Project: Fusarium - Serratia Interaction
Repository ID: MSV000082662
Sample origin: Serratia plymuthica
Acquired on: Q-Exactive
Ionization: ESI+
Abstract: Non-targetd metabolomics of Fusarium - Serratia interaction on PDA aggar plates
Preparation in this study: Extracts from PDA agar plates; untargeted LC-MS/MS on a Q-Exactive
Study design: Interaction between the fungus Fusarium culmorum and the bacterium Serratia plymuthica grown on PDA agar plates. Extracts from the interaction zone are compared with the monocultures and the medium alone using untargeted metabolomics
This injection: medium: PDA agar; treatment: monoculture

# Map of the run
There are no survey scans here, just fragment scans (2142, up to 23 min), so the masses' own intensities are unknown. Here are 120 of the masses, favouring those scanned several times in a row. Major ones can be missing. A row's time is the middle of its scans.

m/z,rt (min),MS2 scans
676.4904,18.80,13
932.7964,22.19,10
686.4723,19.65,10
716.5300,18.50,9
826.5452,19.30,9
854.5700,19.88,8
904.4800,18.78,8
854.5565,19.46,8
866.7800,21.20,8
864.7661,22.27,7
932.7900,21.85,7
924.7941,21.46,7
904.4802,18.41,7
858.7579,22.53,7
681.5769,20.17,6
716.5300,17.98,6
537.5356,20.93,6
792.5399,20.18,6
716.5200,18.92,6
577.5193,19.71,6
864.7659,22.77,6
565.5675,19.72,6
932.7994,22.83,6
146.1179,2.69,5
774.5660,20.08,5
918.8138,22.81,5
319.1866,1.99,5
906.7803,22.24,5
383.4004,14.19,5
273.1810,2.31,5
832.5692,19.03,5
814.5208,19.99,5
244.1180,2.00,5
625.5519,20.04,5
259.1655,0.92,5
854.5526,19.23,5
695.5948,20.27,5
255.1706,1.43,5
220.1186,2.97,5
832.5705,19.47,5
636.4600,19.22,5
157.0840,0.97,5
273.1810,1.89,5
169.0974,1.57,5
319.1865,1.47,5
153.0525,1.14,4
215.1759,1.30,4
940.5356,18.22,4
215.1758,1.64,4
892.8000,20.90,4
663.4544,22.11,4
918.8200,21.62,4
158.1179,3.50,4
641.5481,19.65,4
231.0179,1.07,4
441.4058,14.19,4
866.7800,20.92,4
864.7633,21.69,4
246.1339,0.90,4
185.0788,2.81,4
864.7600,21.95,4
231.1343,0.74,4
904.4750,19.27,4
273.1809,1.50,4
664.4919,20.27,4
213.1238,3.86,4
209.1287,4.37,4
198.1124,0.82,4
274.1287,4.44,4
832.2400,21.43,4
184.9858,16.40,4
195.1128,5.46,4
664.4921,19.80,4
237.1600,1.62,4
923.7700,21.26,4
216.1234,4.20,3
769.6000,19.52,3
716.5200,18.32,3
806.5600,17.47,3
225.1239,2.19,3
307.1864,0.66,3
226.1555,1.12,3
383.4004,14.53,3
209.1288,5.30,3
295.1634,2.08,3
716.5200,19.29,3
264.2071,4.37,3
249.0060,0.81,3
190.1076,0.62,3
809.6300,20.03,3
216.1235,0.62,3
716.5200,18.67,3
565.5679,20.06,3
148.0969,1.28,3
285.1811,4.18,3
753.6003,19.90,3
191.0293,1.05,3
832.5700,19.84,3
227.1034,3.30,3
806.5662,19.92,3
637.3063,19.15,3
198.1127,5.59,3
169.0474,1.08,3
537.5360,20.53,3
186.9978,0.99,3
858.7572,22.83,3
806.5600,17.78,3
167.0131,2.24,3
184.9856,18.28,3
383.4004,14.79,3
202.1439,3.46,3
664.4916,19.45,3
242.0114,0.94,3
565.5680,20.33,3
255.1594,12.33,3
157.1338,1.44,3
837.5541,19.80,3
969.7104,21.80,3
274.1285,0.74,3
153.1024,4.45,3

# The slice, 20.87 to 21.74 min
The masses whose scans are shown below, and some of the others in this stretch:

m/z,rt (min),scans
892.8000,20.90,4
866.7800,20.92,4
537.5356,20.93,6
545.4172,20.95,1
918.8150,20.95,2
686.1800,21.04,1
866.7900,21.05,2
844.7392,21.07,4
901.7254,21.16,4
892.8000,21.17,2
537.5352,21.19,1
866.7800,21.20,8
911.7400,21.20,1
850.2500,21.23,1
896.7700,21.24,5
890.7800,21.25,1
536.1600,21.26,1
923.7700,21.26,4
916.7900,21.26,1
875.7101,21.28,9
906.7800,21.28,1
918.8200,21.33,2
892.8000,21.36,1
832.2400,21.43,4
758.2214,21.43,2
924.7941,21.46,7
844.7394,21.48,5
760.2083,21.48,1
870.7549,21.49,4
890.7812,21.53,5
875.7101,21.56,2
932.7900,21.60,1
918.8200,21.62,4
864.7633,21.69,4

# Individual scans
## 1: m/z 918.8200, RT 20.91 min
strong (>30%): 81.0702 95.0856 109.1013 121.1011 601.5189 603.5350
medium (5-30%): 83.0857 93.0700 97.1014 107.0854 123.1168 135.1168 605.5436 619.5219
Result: Small ions: 135.1168 C10H15+, 123.1168 C9H15+, 121.1011 C9H13+, 109.1013 C8H13+, 107.0854 C8H11+, 97.1014 C7H13+, 95.0856 C7H11+, 93.0700 C7H9+, 83.0857 C6H11+, 81.0702 C6H9+. Formula: undetermined. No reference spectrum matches.

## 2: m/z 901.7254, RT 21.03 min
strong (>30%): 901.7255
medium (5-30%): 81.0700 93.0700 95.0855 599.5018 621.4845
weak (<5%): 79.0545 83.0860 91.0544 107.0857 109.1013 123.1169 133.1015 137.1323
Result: Best ion formula, uncertain: C57H98NaO6+.
Fragment ions:
- 79.0545 C6H7+
- 81.0700 C6H9+
- 83.0860 C6H11+
- 91.0544 C7H7+
- 93.0700 C7H9+
- 95.0855 C7H11+
- 107.0857 C8H11+
- 109.1013 C8H13+
- 123.1169 C9H15+
- 133.1015 C10H13+
- 137.1323 C10H17+
- 621.4845 C39H66NaO4+
- 901.7255 C57H98NaO6+ (precursor)

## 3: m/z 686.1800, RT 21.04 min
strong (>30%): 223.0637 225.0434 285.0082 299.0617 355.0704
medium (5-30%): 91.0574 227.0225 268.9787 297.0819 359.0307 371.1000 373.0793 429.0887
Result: Reads as siloxane background ion.

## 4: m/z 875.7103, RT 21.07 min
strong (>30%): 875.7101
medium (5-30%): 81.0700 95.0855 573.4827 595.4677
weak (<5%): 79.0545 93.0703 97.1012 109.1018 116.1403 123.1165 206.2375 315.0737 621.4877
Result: Best ion formula, uncertain: C55H96NaO6+.
Fragment ions:
- 79.0545 C6H7+
- 81.0700 C6H9+
- 93.0703 C7H9+
- 95.0855 C7H11+
- 97.1012 C7H13+
- 109.1018 C8H13+
- 123.1165 C9H15+
- 573.4827 C35H66NaO4+
- 595.4677 C37H64NaO4+
- 875.7101 C55H96NaO6+ (precursor)

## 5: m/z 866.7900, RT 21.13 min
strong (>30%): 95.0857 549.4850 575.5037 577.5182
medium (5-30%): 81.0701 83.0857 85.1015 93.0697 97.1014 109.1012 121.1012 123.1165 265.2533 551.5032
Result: Small ions: 123.1165 C9H15+, 121.1012 C9H13+, 109.1012 C8H13+, 97.1014 C7H13+, 95.0857 C7H11+, 93.0697 C7H9+, 85.1015 C6H13+, 83.0857 C6H11+, 81.0701 C6H9+. Formula: undetermined. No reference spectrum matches.

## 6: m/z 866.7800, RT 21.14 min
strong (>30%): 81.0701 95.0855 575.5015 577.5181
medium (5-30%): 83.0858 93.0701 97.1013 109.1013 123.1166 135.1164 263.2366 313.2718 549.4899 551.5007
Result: Best ion formula, uncertain: C53H104NO7+.
Fragment ions:
- 81.0701 C6H9+
- 83.0858 C6H11+
- 93.0701 C7H9+
- 95.0855 C7H11+
- 97.1013 C7H13+
- 109.1013 C8H13+
- 123.1166 C9H15+
- 135.1164 C10H15+
- 263.2366 C18H31O+
- 549.4899 C35H65O4+
- 551.5007 C35H67O4+
- 577.5181 C37H69O4+

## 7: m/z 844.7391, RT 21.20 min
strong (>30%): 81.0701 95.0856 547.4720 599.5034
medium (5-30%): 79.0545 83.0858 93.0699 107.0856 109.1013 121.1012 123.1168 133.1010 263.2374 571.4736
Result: triacylglycerol; TG 50:4; C53H94O6; [M+NH4]+. Only the total of carbons and double bonds is known.
Fragment ions:
- 79.0545 C6H7+
- 81.0701 C6H9+
- 83.0858 C6H11+
- 93.0699 C7H9+
- 95.0856 C7H11+
- 107.0856 C8H11+
- 109.1013 C8H13+
- 121.1012 C9H13+
- 123.1168 C9H15+
- 133.1010 C10H13+
- 263.2374 C18H31O+
- 547.4720 C35H63O4+
- 571.4736 C37H63O4+
- 599.5034 C39H67O4+

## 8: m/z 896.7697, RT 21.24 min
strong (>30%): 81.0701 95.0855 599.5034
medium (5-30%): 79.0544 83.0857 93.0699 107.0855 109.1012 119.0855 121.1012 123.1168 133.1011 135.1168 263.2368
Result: Level 3: TG 54:6 | C57H98O6 | [M+NH4]+.
Fragment ions:
- 79.0544 C6H7+
- 81.0701 C6H9+
- 83.0857 C6H11+
- 93.0699 C7H9+
- 95.0855 C7H11+
- 107.0855 C8H11+
- 109.1012 C8H13+
- 119.0855 C9H11+
- 121.1012 C9H13+
- 123.1168 C9H15+
- 133.1011 C10H13+
- 135.1168 C10H15+
- 263.2368 C18H31O+
- 599.5034 C39H67O4+

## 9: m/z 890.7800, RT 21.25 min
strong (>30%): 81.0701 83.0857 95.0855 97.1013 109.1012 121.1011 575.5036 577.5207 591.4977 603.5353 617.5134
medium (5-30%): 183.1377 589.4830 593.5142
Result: Best ion formula, uncertain: C55H104NO7+.
Fragment ions:
- 81.0701 C6H9+
- 83.0857 C6H11+
- 95.0855 C7H11+
- 97.1013 C7H13+
- 109.1012 C8H13+
- 121.1011 C9H13+
- 183.1377 C11H19O2+
- 575.5036 C37H67O4+
- 577.5207 C37H69O4+
- 589.4830 C37H65O5+
- 591.4977 C37H67O5+
- 593.5142 C37H69O5+
- 603.5353 C39H71O4+
- 617.5134 C39H69O5+

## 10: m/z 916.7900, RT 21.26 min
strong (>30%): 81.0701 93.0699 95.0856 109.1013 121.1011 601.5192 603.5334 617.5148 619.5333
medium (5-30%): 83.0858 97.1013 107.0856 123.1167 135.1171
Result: Best ion formula, uncertain: C57H106NO7+.
Fragment ions:
- 81.0701 C6H9+
- 83.0858 C6H11+
- 93.0699 C7H9+
- 95.0856 C7H11+
- 97.1013 C7H13+
- 107.0856 C8H11+
- 109.1013 C8H13+
- 121.1011 C9H13+
- 123.1167 C9H15+
- 135.1171 C10H15+
- 601.5192 C39H69O4+
- 603.5334 C39H71O4+
- 617.5148 C39H69O5+
- 619.5333 C39H71O5+

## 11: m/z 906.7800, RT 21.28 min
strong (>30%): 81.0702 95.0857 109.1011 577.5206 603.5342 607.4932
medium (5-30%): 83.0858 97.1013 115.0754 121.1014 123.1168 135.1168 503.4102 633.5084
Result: Best ion formula, uncertain: C55H104NO8+.
Fragment ions:
- 81.0702 C6H9+
- 83.0858 C6H11+
- 95.0857 C7H11+
- 97.1013 C7H13+
- 109.1011 C8H13+
- 115.0754 C6H11O2+
- 121.1014 C9H13+
- 123.1168 C9H15+
- 135.1168 C10H15+
- 503.4102 C32H55O4+
- 577.5206 C37H69O4+
- 603.5342 C39H71O4+
- 607.4932 C37H67O6+
- 633.5084 C39H69O6+

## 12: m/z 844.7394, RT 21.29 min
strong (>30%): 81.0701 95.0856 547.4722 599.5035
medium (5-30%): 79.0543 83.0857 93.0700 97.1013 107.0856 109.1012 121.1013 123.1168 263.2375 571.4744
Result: Lipid: TG 50:4 (C53H94O6, [M+NH4]+).
Fragment ions:
- 79.0543 C6H7+
- 81.0701 C6H9+
- 83.0857 C6H11+
- 93.0700 C7H9+
- 95.0856 C7H11+
- 97.1013 C7H13+
- 107.0856 C8H11+
- 109.1012 C8H13+
- 121.1013 C9H13+
- 123.1168 C9H15+
- 263.2375 C18H31O+
- 547.4722 C35H63O4+
- 571.4744 C37H63O4+
- 599.5035 C39H67O4+

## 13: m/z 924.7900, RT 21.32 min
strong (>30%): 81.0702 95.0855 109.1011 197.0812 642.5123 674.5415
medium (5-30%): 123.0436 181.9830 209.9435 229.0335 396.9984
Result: Small ions: 109.1011 C8H13+, 95.0855 C7H11+, 81.0702 C6H9+. Formula: undetermined. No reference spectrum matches.

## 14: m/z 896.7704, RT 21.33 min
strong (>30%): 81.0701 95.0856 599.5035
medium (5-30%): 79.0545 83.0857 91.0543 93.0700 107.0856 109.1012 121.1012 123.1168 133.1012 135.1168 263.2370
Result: Lipid: TG 54:6 (C57H98O6, [M+NH4]+).
Fragment ions:
- 79.0545 C6H7+
- 81.0701 C6H9+
- 83.0857 C6H11+
- 91.0543 C7H7+
- 93.0700 C7H9+
- 95.0856 C7H11+
- 107.0856 C8H11+
- 109.1012 C8H13+
- 121.1012 C9H13+
- 123.1168 C9H15+
- 133.1012 C10H13+
- 135.1168 C10H15+
- 263.2370 C18H31O+
- 599.5035 C39H67O4+

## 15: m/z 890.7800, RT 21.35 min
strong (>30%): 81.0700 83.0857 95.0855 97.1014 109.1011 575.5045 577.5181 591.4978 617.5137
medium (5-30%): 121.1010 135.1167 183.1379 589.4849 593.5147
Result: Best ion formula, uncertain: C55H104NO7+.
Fragment ions:
- 81.0700 C6H9+
- 83.0857 C6H11+
- 95.0855 C7H11+
- 97.1014 C7H13+
- 109.1011 C8H13+
- 121.1010 C9H13+
- 135.1167 C10H15+
- 183.1379 C11H19O2+
- 575.5045 C37H67O4+
- 577.5181 C37H69O4+
- 589.4849 C37H65O5+
- 591.4978 C37H67O5+
- 593.5147 C37H69O5+
- 617.5137 C39H69O5+

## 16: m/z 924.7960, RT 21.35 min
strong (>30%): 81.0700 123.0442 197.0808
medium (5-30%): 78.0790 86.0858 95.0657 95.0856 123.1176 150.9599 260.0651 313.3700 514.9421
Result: Composition C57H107NNaO6+; not identified further. This ion alone may not settle the call.
Fragment ions:
- 81.0700 C6H9+
- 95.0856 C7H11+
- 123.0442 C7H7O2+
- 123.1176 C9H15+
- 197.0808 C10H13O4+

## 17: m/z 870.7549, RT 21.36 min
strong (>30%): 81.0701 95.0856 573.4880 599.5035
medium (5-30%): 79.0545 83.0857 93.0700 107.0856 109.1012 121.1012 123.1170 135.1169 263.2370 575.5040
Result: Lipid: TG 52:5 (C55H96O6, [M+NH4]+). Sum composition; the individual chains are not resolved.
Fragment ions:
- 79.0545 C6H7+
- 81.0701 C6H9+
- 83.0857 C6H11+
- 93.0700 C7H9+
- 95.0856 C7H11+
- 107.0856 C8H11+
- 109.1012 C8H13+
- 121.1012 C9H13+
- 123.1170 C9H15+
- 135.1169 C10H15+
- 263.2370 C18H31O+
- 573.4880 C37H65O4+
- 575.5040 C37H67O4+
- 599.5035 C39H67O4+

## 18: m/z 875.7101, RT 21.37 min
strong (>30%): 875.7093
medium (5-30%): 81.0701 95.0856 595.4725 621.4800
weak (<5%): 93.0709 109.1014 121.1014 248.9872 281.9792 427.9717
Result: Best ion formula, uncertain: C55H96NaO6+.
Fragment ions:
- 81.0701 C6H9+
- 93.0709 C7H9+
- 95.0856 C7H11+
- 109.1014 C8H13+
- 121.1014 C9H13+
- 875.7093 C55H96NaO6+ (precursor)

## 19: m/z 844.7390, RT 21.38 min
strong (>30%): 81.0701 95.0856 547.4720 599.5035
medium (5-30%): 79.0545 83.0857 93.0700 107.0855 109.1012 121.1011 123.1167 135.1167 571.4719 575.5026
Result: triacylglycerol; TG 50:4; C53H94O6; [M+NH4]+.
Fragment ions:
- 79.0545 C6H7+
- 81.0701 C6H9+
- 83.0857 C6H11+
- 93.0700 C7H9+
- 95.0856 C7H11+
- 107.0855 C8H11+
- 109.1012 C8H13+
- 121.1011 C9H13+
- 123.1167 C9H15+
- 135.1167 C10H15+
- 547.4720 C35H63O4+
- 571.4719 C37H63O4+
- 575.5026 C37H67O4+
- 599.5035 C39H67O4+

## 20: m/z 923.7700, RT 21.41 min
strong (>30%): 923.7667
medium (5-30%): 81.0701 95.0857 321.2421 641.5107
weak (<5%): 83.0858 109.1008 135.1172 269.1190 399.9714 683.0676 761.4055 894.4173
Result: Best ion formula, uncertain: C57H104NaO7+.
Fragment ions:
- 81.0701 C6H9+
- 83.0858 C6H11+
- 95.0857 C7H11+
- 109.1008 C8H13+
- 135.1172 C10H15+
- 269.1190 C17H17O3+
- 923.7667 C57H104NaO7+ (precursor)

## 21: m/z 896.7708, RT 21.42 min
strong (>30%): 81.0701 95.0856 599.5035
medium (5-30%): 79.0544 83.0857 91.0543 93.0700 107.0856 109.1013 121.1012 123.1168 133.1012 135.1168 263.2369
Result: Level 3: TG 54:6 | C57H98O6 | [M+NH4]+.
Fragment ions:
- 79.0544 C6H7+
- 81.0701 C6H9+
- 83.0857 C6H11+
- 91.0543 C7H7+
- 93.0700 C7H9+
- 95.0856 C7H11+
- 107.0856 C8H11+
- 109.1013 C8H13+
- 121.1012 C9H13+
- 123.1168 C9H15+
- 133.1012 C10H13+
- 135.1168 C10H15+
- 263.2369 C18H31O+
- 599.5035 C39H67O4+

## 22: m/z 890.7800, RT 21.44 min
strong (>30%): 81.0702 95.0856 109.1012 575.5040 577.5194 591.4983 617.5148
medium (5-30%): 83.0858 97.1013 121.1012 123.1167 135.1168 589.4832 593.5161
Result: Best ion formula, uncertain: C55H104NO7+.
Fragment ions:
- 81.0702 C6H9+
- 83.0858 C6H11+
- 95.0856 C7H11+
- 97.1013 C7H13+
- 109.1012 C8H13+
- 121.1012 C9H13+
- 123.1167 C9H15+
- 135.1168 C10H15+
- 575.5040 C37H67O4+
- 577.5194 C37H69O4+
- 589.4832 C37H65O5+
- 591.4983 C37H67O5+
- 593.5161 C37H69O5+
- 617.5148 C39H69O5+

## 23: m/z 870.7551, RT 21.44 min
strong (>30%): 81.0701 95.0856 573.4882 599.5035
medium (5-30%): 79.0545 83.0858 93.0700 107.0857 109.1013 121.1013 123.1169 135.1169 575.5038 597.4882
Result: Lipid: TG 52:5 (C55H96O6, [M+NH4]+).
Fragment ions:
- 79.0545 C6H7+
- 81.0701 C6H9+
- 83.0858 C6H11+
- 93.0700 C7H9+
- 95.0856 C7H11+
- 107.0857 C8H11+
- 109.1013 C8H13+
- 121.1013 C9H13+
- 123.1169 C9H15+
- 135.1169 C10H15+
- 573.4882 C37H65O4+
- 575.5038 C37H67O4+
- 597.4882 C39H65O4+
- 599.5035 C39H67O4+

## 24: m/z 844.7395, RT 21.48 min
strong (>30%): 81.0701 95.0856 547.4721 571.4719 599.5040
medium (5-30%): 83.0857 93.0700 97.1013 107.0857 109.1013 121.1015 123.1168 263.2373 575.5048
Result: Level 3: TG 50:4 | C53H94O6 | [M+NH4]+.
Fragment ions:
- 81.0701 C6H9+
- 83.0857 C6H11+
- 93.0700 C7H9+
- 95.0856 C7H11+
- 97.1013 C7H13+
- 107.0857 C8H11+
- 109.1013 C8H13+
- 121.1015 C9H13+
- 123.1168 C9H15+
- 263.2373 C18H31O+
- 547.4721 C35H63O4+
- 571.4719 C37H63O4+
- 575.5048 C37H67O4+
- 599.5040 C39H67O4+

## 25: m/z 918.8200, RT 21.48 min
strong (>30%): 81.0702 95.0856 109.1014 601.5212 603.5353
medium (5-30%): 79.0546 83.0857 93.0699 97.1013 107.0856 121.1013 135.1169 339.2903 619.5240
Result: Small ions: 135.1169 C10H15+, 121.1013 C9H13+, 109.1014 C8H13+, 107.0856 C8H11+, 97.1013 C7H13+, 95.0856 C7H11+, 93.0699 C7H9+, 83.0857 C6H11+, 81.0702 C6H9+, 79.0546 C6H7+. Formula: undetermined. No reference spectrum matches.

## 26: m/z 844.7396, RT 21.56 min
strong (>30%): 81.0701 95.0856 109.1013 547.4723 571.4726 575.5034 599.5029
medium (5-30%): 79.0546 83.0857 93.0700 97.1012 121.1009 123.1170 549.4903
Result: [M+NH4]+ of TG 50:4, C53H94O6 (rule-based lipid annotation).
Fragment ions:
- 79.0546 C6H7+
- 81.0701 C6H9+
- 83.0857 C6H11+
- 93.0700 C7H9+
- 95.0856 C7H11+
- 97.1012 C7H13+
- 109.1013 C8H13+
- 121.1009 C9H13+
- 123.1170 C9H15+
- 547.4723 C35H63O4+
- 549.4903 C35H65O4+
- 571.4726 C37H63O4+
- 575.5034 C37H67O4+
- 599.5029 C39H67O4+

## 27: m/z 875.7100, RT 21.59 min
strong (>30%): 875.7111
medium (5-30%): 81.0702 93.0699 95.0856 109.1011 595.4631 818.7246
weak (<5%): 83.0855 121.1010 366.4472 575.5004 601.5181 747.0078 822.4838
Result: Ion C55H96NaO6+, likely [M+Na]+ of C55H96O6; structure open. Class: Glycerolipids.
Fragment ions:
- 81.0702 C6H9+
- 83.0855 C6H11+
- 93.0699 C7H9+
- 95.0856 C7H11+
- 109.1011 C8H13+
- 121.1010 C9H13+
- 575.5004 C35H68NaO4+
- 875.7111 C55H96NaO6+ (precursor)

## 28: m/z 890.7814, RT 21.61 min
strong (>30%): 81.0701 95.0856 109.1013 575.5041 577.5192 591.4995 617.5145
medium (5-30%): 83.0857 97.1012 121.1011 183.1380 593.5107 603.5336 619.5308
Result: Best ion formula, uncertain: C55H104NO7+.
Fragment ions:
- 81.0701 C6H9+
- 83.0857 C6H11+
- 95.0856 C7H11+
- 97.1012 C7H13+
- 109.1013 C8H13+
- 121.1011 C9H13+
- 183.1380 C11H19O2+
- 575.5041 C37H67O4+
- 577.5192 C37H69O4+
- 591.4995 C37H67O5+
- 603.5336 C39H71O4+
- 617.5145 C39H69O5+
- 619.5308 C39H71O5+

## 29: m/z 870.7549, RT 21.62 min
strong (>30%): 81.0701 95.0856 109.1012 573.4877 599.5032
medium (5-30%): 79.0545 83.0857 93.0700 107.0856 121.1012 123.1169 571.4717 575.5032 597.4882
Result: Lipid: TG 52:5 (C55H96O6, [M+NH4]+).
Fragment ions:
- 79.0545 C6H7+
- 81.0701 C6H9+
- 83.0857 C6H11+
- 93.0700 C7H9+
- 95.0856 C7H11+
- 107.0856 C8H11+
- 109.1012 C8H13+
- 121.1012 C9H13+
- 123.1169 C9H15+
- 571.4717 C37H63O4+
- 573.4877 C37H65O4+
- 575.5032 C37H67O4+
- 597.4882 C39H65O4+
- 599.5032 C39H67O4+

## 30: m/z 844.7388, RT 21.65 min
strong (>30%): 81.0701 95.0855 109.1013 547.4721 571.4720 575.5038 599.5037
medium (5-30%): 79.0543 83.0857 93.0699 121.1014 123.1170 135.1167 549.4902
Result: Level 3: TG 50:4 | C53H94O6 | [M+NH4]+.
Fragment ions:
- 79.0543 C6H7+
- 81.0701 C6H9+
- 83.0857 C6H11+
- 93.0699 C7H9+
- 95.0855 C7H11+
- 109.1013 C8H13+
- 121.1014 C9H13+
- 123.1170 C9H15+
- 135.1167 C10H15+
- 547.4721 C35H63O4+
- 549.4902 C35H65O4+
- 571.4720 C37H63O4+
- 575.5038 C37H67O4+
- 599.5037 C39H67O4+

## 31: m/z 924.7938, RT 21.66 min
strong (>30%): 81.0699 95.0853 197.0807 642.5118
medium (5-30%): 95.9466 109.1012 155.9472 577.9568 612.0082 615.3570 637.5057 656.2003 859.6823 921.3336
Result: Best ion formula, uncertain: C57H107NNaO6+. This ion alone may not settle the call.

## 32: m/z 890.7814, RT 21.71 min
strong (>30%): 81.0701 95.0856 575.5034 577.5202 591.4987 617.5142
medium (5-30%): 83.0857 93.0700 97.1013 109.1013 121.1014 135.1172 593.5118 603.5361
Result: Best ion formula, uncertain: C55H104NO7+.
Fragment ions:
- 81.0701 C6H9+
- 83.0857 C6H11+
- 93.0700 C7H9+
- 95.0856 C7H11+
- 97.1013 C7H13+
- 109.1013 C8H13+
- 121.1014 C9H13+
- 135.1172 C10H15+
- 575.5034 C37H67O4+
- 577.5202 C37H69O4+
- 591.4987 C37H67O5+
- 593.5118 C37H69O5+
- 603.5361 C39H71O4+
- 617.5142 C39H69O5+

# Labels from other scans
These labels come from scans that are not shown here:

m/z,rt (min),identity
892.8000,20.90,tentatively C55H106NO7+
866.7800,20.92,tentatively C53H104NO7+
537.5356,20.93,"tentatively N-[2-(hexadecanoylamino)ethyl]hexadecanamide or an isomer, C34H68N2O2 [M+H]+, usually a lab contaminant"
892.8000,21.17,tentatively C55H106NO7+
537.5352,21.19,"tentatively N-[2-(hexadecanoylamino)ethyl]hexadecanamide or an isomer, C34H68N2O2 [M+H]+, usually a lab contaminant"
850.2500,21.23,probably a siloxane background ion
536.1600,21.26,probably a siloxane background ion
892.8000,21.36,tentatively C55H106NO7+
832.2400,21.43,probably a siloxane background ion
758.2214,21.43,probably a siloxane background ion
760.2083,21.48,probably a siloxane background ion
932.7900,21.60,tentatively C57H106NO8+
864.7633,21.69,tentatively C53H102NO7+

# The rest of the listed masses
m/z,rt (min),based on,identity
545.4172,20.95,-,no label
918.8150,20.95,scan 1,no label
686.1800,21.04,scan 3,probably a siloxane background ion
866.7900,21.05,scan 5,no label
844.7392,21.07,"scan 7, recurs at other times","TG 50:4, C53H94O6 [M+NH4]+ (perhaps background, or a peak's tail)"
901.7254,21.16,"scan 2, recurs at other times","tentatively C57H98NaO6+ (perhaps background, or a peak's tail)"
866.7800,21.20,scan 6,tentatively C53H104NO7+
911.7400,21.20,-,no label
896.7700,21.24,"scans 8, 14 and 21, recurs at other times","TG 54:6, C57H98O6 [M+NH4]+ (perhaps background, or a peak's tail)"
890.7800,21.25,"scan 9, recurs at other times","tentatively C55H104NO7+ (perhaps background, or a peak's tail)"
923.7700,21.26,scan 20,tentatively C57H104NaO7+
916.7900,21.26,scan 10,tentatively C57H106NO7+
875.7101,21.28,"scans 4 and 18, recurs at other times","tentatively C55H96NaO6+ (perhaps background, or a peak's tail)"
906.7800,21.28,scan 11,tentatively C55H104NO8+
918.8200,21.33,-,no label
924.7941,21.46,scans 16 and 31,probably C57H107NNaO6+
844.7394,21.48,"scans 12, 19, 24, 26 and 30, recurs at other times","TG 50:4, C53H94O6 [M+NH4]+ (perhaps background, or a peak's tail)"
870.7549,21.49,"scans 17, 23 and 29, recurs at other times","TG 52:5, C55H96O6 [M+NH4]+ (perhaps background, or a peak's tail)"
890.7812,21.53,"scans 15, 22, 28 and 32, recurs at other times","tentatively C55H104NO7+ (perhaps background, or a peak's tail)"
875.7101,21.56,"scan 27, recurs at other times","probably C55H96O6 [M+Na]+ (perhaps background, or a peak's tail)"
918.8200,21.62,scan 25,no label